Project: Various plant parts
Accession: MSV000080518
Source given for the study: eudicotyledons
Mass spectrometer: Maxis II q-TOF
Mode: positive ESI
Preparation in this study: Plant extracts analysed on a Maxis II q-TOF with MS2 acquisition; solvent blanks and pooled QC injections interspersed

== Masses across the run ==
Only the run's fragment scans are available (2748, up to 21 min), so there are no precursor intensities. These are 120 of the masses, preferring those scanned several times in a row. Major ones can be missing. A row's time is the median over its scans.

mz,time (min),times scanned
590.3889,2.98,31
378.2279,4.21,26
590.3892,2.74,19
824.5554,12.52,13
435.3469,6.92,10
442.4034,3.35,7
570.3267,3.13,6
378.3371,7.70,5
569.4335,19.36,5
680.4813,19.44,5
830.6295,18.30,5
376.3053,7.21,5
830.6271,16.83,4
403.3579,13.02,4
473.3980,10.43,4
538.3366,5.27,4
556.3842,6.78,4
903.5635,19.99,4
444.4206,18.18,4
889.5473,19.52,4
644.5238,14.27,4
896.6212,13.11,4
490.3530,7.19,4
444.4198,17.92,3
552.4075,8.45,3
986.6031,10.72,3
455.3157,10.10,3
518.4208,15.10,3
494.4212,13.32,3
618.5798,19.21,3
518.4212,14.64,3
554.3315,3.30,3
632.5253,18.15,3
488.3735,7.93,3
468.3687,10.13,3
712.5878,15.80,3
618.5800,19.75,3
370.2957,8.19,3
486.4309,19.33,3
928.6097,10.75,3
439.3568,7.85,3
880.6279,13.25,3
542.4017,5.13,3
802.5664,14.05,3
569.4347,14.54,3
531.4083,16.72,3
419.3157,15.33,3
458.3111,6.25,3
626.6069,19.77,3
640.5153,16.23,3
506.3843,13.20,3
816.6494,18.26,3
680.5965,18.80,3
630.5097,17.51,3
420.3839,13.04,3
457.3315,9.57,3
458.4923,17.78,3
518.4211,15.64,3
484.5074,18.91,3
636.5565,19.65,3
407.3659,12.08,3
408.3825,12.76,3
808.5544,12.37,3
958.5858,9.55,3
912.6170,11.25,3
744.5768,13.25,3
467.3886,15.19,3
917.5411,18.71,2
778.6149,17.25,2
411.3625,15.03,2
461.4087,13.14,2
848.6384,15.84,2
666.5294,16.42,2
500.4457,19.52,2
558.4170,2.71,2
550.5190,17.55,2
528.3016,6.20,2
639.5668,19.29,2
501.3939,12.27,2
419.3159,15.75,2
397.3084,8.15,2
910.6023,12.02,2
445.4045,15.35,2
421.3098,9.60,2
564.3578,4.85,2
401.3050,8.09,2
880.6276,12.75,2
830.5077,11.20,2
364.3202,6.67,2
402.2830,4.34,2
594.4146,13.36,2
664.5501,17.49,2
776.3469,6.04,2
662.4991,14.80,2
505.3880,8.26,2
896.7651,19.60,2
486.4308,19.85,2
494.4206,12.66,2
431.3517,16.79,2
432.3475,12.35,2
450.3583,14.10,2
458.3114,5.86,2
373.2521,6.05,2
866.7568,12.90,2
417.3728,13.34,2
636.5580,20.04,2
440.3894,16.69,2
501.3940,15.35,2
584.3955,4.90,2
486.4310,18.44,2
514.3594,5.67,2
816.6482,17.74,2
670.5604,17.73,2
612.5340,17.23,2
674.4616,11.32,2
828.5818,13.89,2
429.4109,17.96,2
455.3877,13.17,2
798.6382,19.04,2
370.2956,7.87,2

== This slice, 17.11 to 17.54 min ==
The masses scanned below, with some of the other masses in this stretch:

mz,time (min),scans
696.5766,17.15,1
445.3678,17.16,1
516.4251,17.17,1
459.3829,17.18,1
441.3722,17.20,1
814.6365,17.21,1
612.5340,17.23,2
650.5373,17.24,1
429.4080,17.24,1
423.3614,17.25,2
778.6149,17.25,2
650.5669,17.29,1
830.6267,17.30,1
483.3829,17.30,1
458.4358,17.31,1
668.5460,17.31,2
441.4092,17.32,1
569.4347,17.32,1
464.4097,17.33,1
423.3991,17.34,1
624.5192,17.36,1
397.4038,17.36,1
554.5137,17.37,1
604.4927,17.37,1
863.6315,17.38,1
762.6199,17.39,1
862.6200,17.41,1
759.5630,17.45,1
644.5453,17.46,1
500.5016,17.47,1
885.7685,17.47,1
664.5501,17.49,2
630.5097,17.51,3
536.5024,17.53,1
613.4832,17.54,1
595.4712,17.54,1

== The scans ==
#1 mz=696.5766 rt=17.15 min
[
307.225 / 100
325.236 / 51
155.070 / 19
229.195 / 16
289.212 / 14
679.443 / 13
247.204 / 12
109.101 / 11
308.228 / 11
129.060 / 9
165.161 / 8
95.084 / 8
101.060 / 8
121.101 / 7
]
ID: Best ion formula, uncertain: C41H78NO7+.

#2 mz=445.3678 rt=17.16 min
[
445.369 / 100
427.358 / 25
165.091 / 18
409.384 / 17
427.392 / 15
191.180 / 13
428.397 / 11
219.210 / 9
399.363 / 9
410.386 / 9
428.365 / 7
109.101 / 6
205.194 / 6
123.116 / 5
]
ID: The ion is C29H49O3+.
Chance of each structure for C29H48O3 [M+H]+: 29-Norlanosta-8,24-diene-1alpha,2alpha,3beta-triol, CC(C)=CCCC(C)C1CCC2(C)C3=C(CCC12C)C1(C)C(O)C(O)C(O)C(C)C1CC3, p=0.07; 4alpha-carboxy-4beta-methyl-5alpha-cholest-8-en-3beta-ol, CC(C)CCCC(C)C1CCC2C3=C(CCC21C)C1(C)CCC(O)C(C)(C(=O)O)C1CC3, p=0.05; other, p=0.88
Annotated peaks: 109.101 C8H13+; 165.091 C10H13O2+; 191.180 C14H23+; 399.363 C28H47O+; 427.358 C29H47O2+; 428.365 C29H48O2+•; 445.369 C29H49O3+ precursor

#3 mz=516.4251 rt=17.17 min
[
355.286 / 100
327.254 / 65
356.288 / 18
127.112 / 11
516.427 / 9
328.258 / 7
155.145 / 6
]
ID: Likely formula C29H54O6 ([M+NH4]+, ion C29H58NO6+). Likely class: Glycerolipids.
Annotated peaks: 127.112 C8H15O+; 327.254 C19H35O4+; 355.286 C21H39O4+; 516.427 C29H58NO6+ precursor

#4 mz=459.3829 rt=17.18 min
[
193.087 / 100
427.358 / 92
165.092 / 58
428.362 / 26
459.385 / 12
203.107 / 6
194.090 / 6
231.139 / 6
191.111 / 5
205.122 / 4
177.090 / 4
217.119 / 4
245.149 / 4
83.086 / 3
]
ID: Likely formula C30H50O3 ([M+H]+, ion C30H51O3+). Likely class: Prenol lipids.
Chance of each structure for C30H50O3 [M+H]+: CC(=O)Oc1cc2c(c(C)c1C)OC(C)(CCCC(C)CCCC(C)CCCC(C)C)CC2, p=0.14; CC(=O)Oc1cc(C)c2c(c1C)CCC(C)(CCCC(C)CCCC(C)CCCC(C)C)O2, p=0.12; Cc1c(C)c(C(=O)O)c(C)c2c1OC(C)(CCCC(C)CCCC(C)CCCC(C)C)CC2, p=0.06; Cc1c(C)c2c(c(C)c1OC=O)CCC(C)(CCCC(C)CCCC(C)CCCC(C)C)O2, p=0.06; COc1c(C)c(C)c2c(c1C=O)CCC(C)(CCCC(C)CCCC(C)CCCC(C)C)O2, p=0.05; other, p=0.57
Annotated peaks: 165.092 C10H13O2+; 177.090 C11H13O2+; 203.107 C13H15O2+; 205.122 C13H17O2+; 427.358 C29H47O2+; 459.385 C30H51O3+ precursor

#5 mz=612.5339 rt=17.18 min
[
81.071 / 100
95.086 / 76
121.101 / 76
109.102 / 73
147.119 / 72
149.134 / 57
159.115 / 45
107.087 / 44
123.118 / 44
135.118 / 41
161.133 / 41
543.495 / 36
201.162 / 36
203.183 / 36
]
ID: Fragments with one fitting formula: 109.102 C8H13+, 95.086 C7H11+.

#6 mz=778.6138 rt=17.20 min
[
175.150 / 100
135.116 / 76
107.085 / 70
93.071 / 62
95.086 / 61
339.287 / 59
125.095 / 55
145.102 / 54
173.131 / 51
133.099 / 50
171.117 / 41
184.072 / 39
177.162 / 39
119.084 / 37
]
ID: Fragments with one fitting formula: 171.117 C13H15+, 107.085 C8H11+, 95.086 C7H11+.

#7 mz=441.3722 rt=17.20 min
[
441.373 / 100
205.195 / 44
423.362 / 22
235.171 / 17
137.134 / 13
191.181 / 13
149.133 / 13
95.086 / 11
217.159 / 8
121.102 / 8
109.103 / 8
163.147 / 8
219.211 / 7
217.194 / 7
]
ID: Likely formula C30H48O2 ([M+H]+, ion C30H49O2+). Likely class: Prenol lipids.
Annotated peaks: 95.086 C7H11+; 205.195 C15H25+; 217.159 C15H21O+; 217.194 C16H25+; 219.211 C16H27+; 423.362 C30H47O+; 441.373 C30H49O2+ precursor

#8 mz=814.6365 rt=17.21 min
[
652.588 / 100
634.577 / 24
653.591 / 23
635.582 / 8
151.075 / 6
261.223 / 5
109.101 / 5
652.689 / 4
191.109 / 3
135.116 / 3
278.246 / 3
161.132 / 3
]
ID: A weak lead: HexCer 40:2;O4, C46H87NO10, [M+H]+.
Annotated peaks: 109.101 C8H13+; 151.075 C9H11O2+; 634.577 C40H76NO4+; 652.588 C40H78NO5+

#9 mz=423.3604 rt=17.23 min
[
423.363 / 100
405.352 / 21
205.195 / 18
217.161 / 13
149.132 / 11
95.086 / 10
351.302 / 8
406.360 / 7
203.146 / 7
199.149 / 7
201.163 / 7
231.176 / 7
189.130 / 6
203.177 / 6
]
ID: The ion is C30H47O+. Possibly formed in the source.

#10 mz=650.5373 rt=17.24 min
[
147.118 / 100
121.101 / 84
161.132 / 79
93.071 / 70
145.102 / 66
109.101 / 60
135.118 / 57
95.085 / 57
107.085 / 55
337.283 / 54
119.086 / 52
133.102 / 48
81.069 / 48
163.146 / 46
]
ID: The ion is C39H72NO6+. Likely class: Glycerolipids. This scan alone may not settle the call.
Annotated peaks: 81.069 C6H9+; 95.085 C7H11+; 107.085 C8H11+; 109.101 C8H13+; 119.086 C9H11+; 145.102 C11H13+

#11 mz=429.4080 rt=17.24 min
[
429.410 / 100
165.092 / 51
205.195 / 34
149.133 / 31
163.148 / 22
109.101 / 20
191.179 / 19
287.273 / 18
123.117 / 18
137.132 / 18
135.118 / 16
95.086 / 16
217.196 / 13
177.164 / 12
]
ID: Likely formula C30H52O ([M+H]+, ion C30H53O+).
Chance of each structure for C30H52O [M+H]+: Diplopterol, CC(C)(O)C1CCC2(C)C1CCC1(C)C2CCC2C3(C)CCCC(C)(C)C3CCC21C, p=0.05; Epifriedelanol, CC1C(O)CCC2C1(C)CCC1C2(C)CCC2(C)C3CC(C)(C)CCC3(C)CCC12C, p=0.05; CC1CCC2(C)CCC3(C)C(CCC4C5(C)C(O)CCC(C)(C)C5CCC43C)C2C1C, p=0.04; moretan-29-ol, CC(CO)C1CCC2(C)C1CCC1(C)C2CCC2C3(C)CCCC(C)(C)C3CCC21C, p=0.04; Tetrahymanol, CC1(C)CCCC2(C)C1CCC1(C)C2CCC2C3(C)CCC(O)C(C)(C)C3CCC21C, p=0.03; other, p=0.79
Annotated peaks: 95.086 C7H11+; 109.101 C8H13+; 137.132 C10H17+; 177.164 C13H21+; 191.179 C14H23+; 205.195 C15H25+; 287.273 C21H35+; 429.410 C30H53O+ precursor

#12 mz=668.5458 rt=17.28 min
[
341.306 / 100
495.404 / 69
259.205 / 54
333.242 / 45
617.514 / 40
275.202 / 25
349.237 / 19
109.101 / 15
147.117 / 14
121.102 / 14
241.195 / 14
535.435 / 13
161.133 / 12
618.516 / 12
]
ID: Best ion formula, uncertain: C39H74NO7+.
Annotated peaks: 109.101 C8H13+; 241.195 C18H25+; 259.205 C18H27O+; 275.202 C18H27O2+; 333.242 C21H33O3+; 341.306 C21H41O3+; 349.237 C21H33O4+; 495.404 C30H55O5+; 535.435 C33H59O5+

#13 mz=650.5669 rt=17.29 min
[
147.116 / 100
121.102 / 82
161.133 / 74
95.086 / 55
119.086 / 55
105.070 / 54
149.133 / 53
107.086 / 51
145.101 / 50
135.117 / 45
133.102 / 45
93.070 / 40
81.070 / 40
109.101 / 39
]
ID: Formula candidates: C47H72N+, score 0.11. Fragments with one fitting formula: 145.101 C11H13+, 119.086 C9H11+, 109.101 C8H13+, 107.086 C8H11+, 105.070 C8H9+, 95.086 C7H11+, 93.070 C7H9+, 81.070 C6H9+.

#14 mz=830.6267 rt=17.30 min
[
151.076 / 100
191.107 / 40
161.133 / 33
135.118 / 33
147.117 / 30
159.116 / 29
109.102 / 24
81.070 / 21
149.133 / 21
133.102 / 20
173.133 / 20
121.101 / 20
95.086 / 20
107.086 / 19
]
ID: Best ion formula, uncertain: C53H84NO6+.
Annotated peaks: 81.070 C6H9+; 95.086 C7H11+; 107.086 C8H11+; 109.102 C8H13+; 151.076 C9H11O2+; 173.133 C13H17+; 191.107 C12H15O2+

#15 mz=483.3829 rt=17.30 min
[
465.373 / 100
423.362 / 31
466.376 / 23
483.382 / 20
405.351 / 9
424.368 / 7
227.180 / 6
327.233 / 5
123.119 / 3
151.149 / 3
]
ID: Likely formula C32H50O3 ([M+H]+, ion C32H51O3+). Likely class: Prenol lipids.
Annotated peaks: 227.180 C17H23+; 327.233 C22H31O2+; 405.351 C30H45+; 423.362 C30H47O+; 465.373 C32H49O2+; 483.382 C32H51O3+ precursor

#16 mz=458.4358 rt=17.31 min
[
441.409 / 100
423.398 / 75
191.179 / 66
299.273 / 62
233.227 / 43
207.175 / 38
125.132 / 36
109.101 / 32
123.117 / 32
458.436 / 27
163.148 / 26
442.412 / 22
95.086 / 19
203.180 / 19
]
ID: The ion is C31H56NO+.
Annotated peaks: 95.086 C7H11+; 109.101 C8H13+; 125.132 C9H17+; 191.179 C14H23+; 207.175 C14H23O+; 233.227 C17H29+; 299.273 C22H35+; 423.398 C31H51+; 441.409 C31H53O+; 458.436 C31H56NO+ precursor

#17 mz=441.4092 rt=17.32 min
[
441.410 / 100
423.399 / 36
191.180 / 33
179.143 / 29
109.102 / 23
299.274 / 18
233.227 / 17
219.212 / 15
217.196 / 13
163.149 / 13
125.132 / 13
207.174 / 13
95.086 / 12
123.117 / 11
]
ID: The ion is C31H53O+. Likely class: Prenol lipids.
Annotated peaks: 95.086 C7H11+; 109.102 C8H13+; 125.132 C9H17+; 179.143 C12H19O+; 191.180 C14H23+; 207.174 C14H23O+; 233.227 C17H29+; 299.274 C22H35+; 423.399 C31H51+; 441.410 C31H53O+ precursor

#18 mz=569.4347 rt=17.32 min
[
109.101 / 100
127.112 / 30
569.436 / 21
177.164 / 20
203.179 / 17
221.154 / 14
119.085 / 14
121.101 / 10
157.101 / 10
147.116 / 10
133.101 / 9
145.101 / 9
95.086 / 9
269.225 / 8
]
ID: Likely formula C40H56O2 ([M+H]+, ion C40H57O2+). Likely class: Prenol lipids.
Annotated peaks: 95.086 C7H11+; 109.101 C8H13+; 119.085 C9H11+; 127.112 C8H15O+; 145.101 C11H13+; 157.101 C12H13+; 177.164 C13H21+; 221.154 C14H21O2+; 269.225 C20H29+; 569.436 C40H57O2+ precursor

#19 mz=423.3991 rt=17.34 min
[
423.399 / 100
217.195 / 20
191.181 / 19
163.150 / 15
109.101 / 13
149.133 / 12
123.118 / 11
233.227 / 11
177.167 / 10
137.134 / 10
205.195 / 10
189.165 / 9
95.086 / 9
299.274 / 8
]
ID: Best ion formula, uncertain: C31H51+.

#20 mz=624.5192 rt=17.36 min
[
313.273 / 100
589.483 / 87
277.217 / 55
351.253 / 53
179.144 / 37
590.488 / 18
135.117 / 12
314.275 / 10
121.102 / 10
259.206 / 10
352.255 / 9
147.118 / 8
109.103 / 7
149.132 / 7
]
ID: Likely formula C37H66O6 ([M+NH4]+, ion C37H70NO6+). Likely class: Glycerolipids.
Annotated peaks: 179.144 C12H19O+; 259.206 C18H27O+; 277.217 C18H29O2+; 313.273 C19H37O3+; 351.253 C21H35O4+; 589.483 C37H65O5+

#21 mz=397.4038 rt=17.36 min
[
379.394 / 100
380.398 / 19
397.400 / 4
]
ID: Likely formula C26H52O2 ([M+H]+, ion C26H53O2+). Likely class: Fatty Acyls.
Chance of each structure for C26H52O2 [M+H]+: CCCCCCCCCCCCCCCCCCCC(=O)CCCCCCO (in silico), p=0.07; CCCCCCCCCCCCCCCCCCCC(=O)CC(O)CCCC (in silico), p=0.03; other, p=0.90
Annotated peaks: 379.394 C26H51O+; 397.400 C26H53O2+ precursor

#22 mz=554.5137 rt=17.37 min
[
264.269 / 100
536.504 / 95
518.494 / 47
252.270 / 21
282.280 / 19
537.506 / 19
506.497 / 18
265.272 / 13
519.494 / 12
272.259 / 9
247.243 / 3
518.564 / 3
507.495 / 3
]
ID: A weak lead: Cer 34:1;O3, C34H67NO4, [M+H]+.
Annotated peaks: 252.270 C17H34N+; 264.269 C18H34N+; 272.259 C16H34NO2+; 282.280 C18H36NO+; 518.494 C34H64NO2+; 536.504 C34H66NO3+

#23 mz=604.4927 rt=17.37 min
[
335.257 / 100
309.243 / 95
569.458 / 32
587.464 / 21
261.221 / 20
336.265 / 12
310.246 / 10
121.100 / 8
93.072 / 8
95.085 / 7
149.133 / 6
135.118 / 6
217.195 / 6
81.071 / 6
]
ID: [M+NH4]+ of DG 16:2_18:3, C37H62O5 (rule-based lipid annotation).
Annotated peaks: 81.071 C6H9+; 95.085 C7H11+; 217.195 C16H25+; 261.221 C18H29O+; 309.243 C19H33O3+; 335.257 C21H35O3+; 336.265 C21H36O3+•; 569.458 C37H61O4+; 587.464 C37H63O5+

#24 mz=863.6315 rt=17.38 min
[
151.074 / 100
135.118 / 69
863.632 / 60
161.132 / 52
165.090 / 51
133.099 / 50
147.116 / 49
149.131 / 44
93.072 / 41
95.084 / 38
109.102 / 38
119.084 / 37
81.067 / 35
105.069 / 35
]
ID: Fragments with one fitting formula: 109.102 C8H13+.

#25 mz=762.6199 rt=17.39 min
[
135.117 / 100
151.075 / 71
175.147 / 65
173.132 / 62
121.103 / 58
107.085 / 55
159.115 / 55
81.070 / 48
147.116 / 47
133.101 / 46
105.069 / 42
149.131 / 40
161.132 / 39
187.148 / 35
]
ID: Fragments with one fitting formula: 173.132 C13H17+, 107.085 C8H11+, 81.070 C6H9+.

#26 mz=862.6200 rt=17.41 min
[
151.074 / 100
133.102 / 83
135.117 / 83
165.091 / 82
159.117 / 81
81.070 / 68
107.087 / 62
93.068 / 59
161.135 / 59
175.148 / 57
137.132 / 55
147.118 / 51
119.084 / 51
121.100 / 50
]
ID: Fragments with one fitting formula: 81.070 C6H9+.

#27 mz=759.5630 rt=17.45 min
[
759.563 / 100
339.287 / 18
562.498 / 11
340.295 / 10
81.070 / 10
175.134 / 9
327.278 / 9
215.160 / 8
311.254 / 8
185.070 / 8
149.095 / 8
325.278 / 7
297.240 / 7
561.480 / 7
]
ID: Fragments with one fitting formula: 81.070 C6H9+.

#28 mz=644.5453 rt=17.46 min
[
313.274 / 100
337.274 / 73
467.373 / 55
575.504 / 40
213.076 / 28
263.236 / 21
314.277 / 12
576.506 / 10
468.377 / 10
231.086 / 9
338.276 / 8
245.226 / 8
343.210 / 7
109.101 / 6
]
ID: Best ion formula, uncertain: C37H74NO7+.
Annotated peaks: 109.101 C8H13+; 213.076 C10H13O5+; 231.086 C10H15O6+; 245.226 C18H29+; 263.236 C18H31O+; 313.274 C19H37O3+; 337.274 C21H37O3+; 343.210 C18H31O6+

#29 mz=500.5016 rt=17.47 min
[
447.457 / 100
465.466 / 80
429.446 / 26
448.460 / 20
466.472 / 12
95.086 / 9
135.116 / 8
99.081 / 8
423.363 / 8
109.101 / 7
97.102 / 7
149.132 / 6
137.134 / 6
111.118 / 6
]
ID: Likely formula C31H62O3 ([M+NH4]+, ion C31H66NO3+). Likely class: Fatty Acyls.
Annotated peaks: 95.086 C7H11+; 99.081 C6H11O+; 109.101 C8H13+; 111.118 C8H15+; 429.446 C31H57+; 447.457 C31H59O+; 465.466 C31H61O2+

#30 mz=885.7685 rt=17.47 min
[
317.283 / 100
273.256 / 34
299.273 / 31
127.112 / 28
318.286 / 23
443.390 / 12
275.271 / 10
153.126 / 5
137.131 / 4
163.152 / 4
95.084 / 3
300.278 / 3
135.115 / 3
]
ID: Best ion formula, uncertain: C60H101O4+.
Annotated peaks: 127.112 C8H15O+; 273.256 C20H33+; 299.273 C22H35+; 317.283 C22H37O+; 443.390 C30H51O2+

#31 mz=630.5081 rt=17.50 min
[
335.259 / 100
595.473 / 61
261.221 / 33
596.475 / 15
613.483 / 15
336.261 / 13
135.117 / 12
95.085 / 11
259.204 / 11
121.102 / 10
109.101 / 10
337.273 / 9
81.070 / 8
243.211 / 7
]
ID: The fragments point to diacylglycerol: DG 18:3_18:3, C39H64O5, [M+NH4]+. Chain lengths come from the fragments; sn-positions and double-bond positions are open.
Annotated peaks: 81.070 C6H9+; 95.085 C7H11+; 109.101 C8H13+; 243.211 C18H27+; 261.221 C18H29O+; 335.259 C21H35O3+; 337.273 C21H37O3+; 595.473 C39H63O4+; 613.483 C39H65O5+

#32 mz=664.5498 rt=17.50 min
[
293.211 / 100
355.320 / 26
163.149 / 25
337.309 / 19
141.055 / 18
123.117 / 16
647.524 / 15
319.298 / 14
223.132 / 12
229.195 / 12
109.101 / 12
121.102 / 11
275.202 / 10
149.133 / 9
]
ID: Likely formula C40H70O6 ([M+NH4]+, ion C40H74NO6+).
Annotated peaks: 109.101 C8H13+; 141.055 C7H9O3+; 223.132 C13H19O3+; 229.195 C17H25+; 275.202 C18H27O2+; 293.211 C18H29O3+; 319.298 C22H39O+; 337.309 C22H41O2+; 355.320 C22H43O3+; 647.524 C40H71O6+

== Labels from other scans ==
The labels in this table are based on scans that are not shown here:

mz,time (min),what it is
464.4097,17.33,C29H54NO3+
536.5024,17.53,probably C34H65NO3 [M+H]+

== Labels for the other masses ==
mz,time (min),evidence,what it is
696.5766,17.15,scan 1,tentatively C41H78NO7+
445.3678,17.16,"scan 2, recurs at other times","C29H49O3+ (perhaps background, or a peak's tail)"
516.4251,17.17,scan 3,probably C29H54O6 [M+NH4]+
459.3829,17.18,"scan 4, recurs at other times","probably C30H50O3 [M+H]+ (perhaps background, or a peak's tail)"
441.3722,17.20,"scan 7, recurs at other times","probably C30H48O2 [M+H]+ (perhaps background, or a peak's tail)"
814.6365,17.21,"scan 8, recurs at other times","tentatively HexCer 40:2;O4, C46H87NO10 [M+H]+ (perhaps background, or a peak's tail)"
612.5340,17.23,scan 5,no label
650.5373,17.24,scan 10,probably C39H72NO6+
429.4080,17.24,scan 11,probably C30H52O [M+H]+
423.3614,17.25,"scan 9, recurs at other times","probably C30H47O+ (perhaps background, or a peak's tail)"
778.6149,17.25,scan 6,no label
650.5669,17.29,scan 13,no label
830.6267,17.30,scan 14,tentatively C53H84NO6+
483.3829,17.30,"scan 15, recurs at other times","probably C32H50O3 [M+H]+ (perhaps background, or a peak's tail)"
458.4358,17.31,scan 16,C31H56NO+
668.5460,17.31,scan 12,tentatively C39H74NO7+
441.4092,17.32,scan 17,C31H53O+
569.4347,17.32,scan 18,probably C40H56O2 [M+H]+
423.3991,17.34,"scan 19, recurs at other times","tentatively C31H51+ (perhaps background, or a peak's tail)"
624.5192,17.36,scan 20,probably C37H66O6 [M+NH4]+
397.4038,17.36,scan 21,probably C26H52O2 [M+H]+
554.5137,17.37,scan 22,"tentatively Cer 34:1;O3, C34H67NO4 [M+H]+"
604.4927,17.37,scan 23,"DG 16:2_18:3, C37H62O5 [M+NH4]+"
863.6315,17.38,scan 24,no label
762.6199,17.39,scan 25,no label
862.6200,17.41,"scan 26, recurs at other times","no label (perhaps background, or a peak's tail)"
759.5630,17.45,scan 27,no label
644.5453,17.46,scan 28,tentatively C37H74NO7+
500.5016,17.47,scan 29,probably C31H62O3 [M+NH4]+
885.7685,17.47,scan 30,tentatively C60H101O4+
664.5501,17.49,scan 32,probably C40H70O6 [M+NH4]+
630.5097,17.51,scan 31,"DG 18:3_18:3, C39H64O5 [M+NH4]+"
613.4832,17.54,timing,probably [M+H]+ of the molecule that gives 630.5097 (DG 18:3_18:3)
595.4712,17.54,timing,probably [M+H-H2O]+ of the molecule that gives 630.5097 (DG 18:3_18:3)

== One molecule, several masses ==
- At 17.51 min, 3 masses probably come from one molecule, DG 18:3_18:3 (C39H64O5): 630.5097 [M+NH4]+, 613.4832 [M+H]+ and 595.4712 [M+H-H2O]+.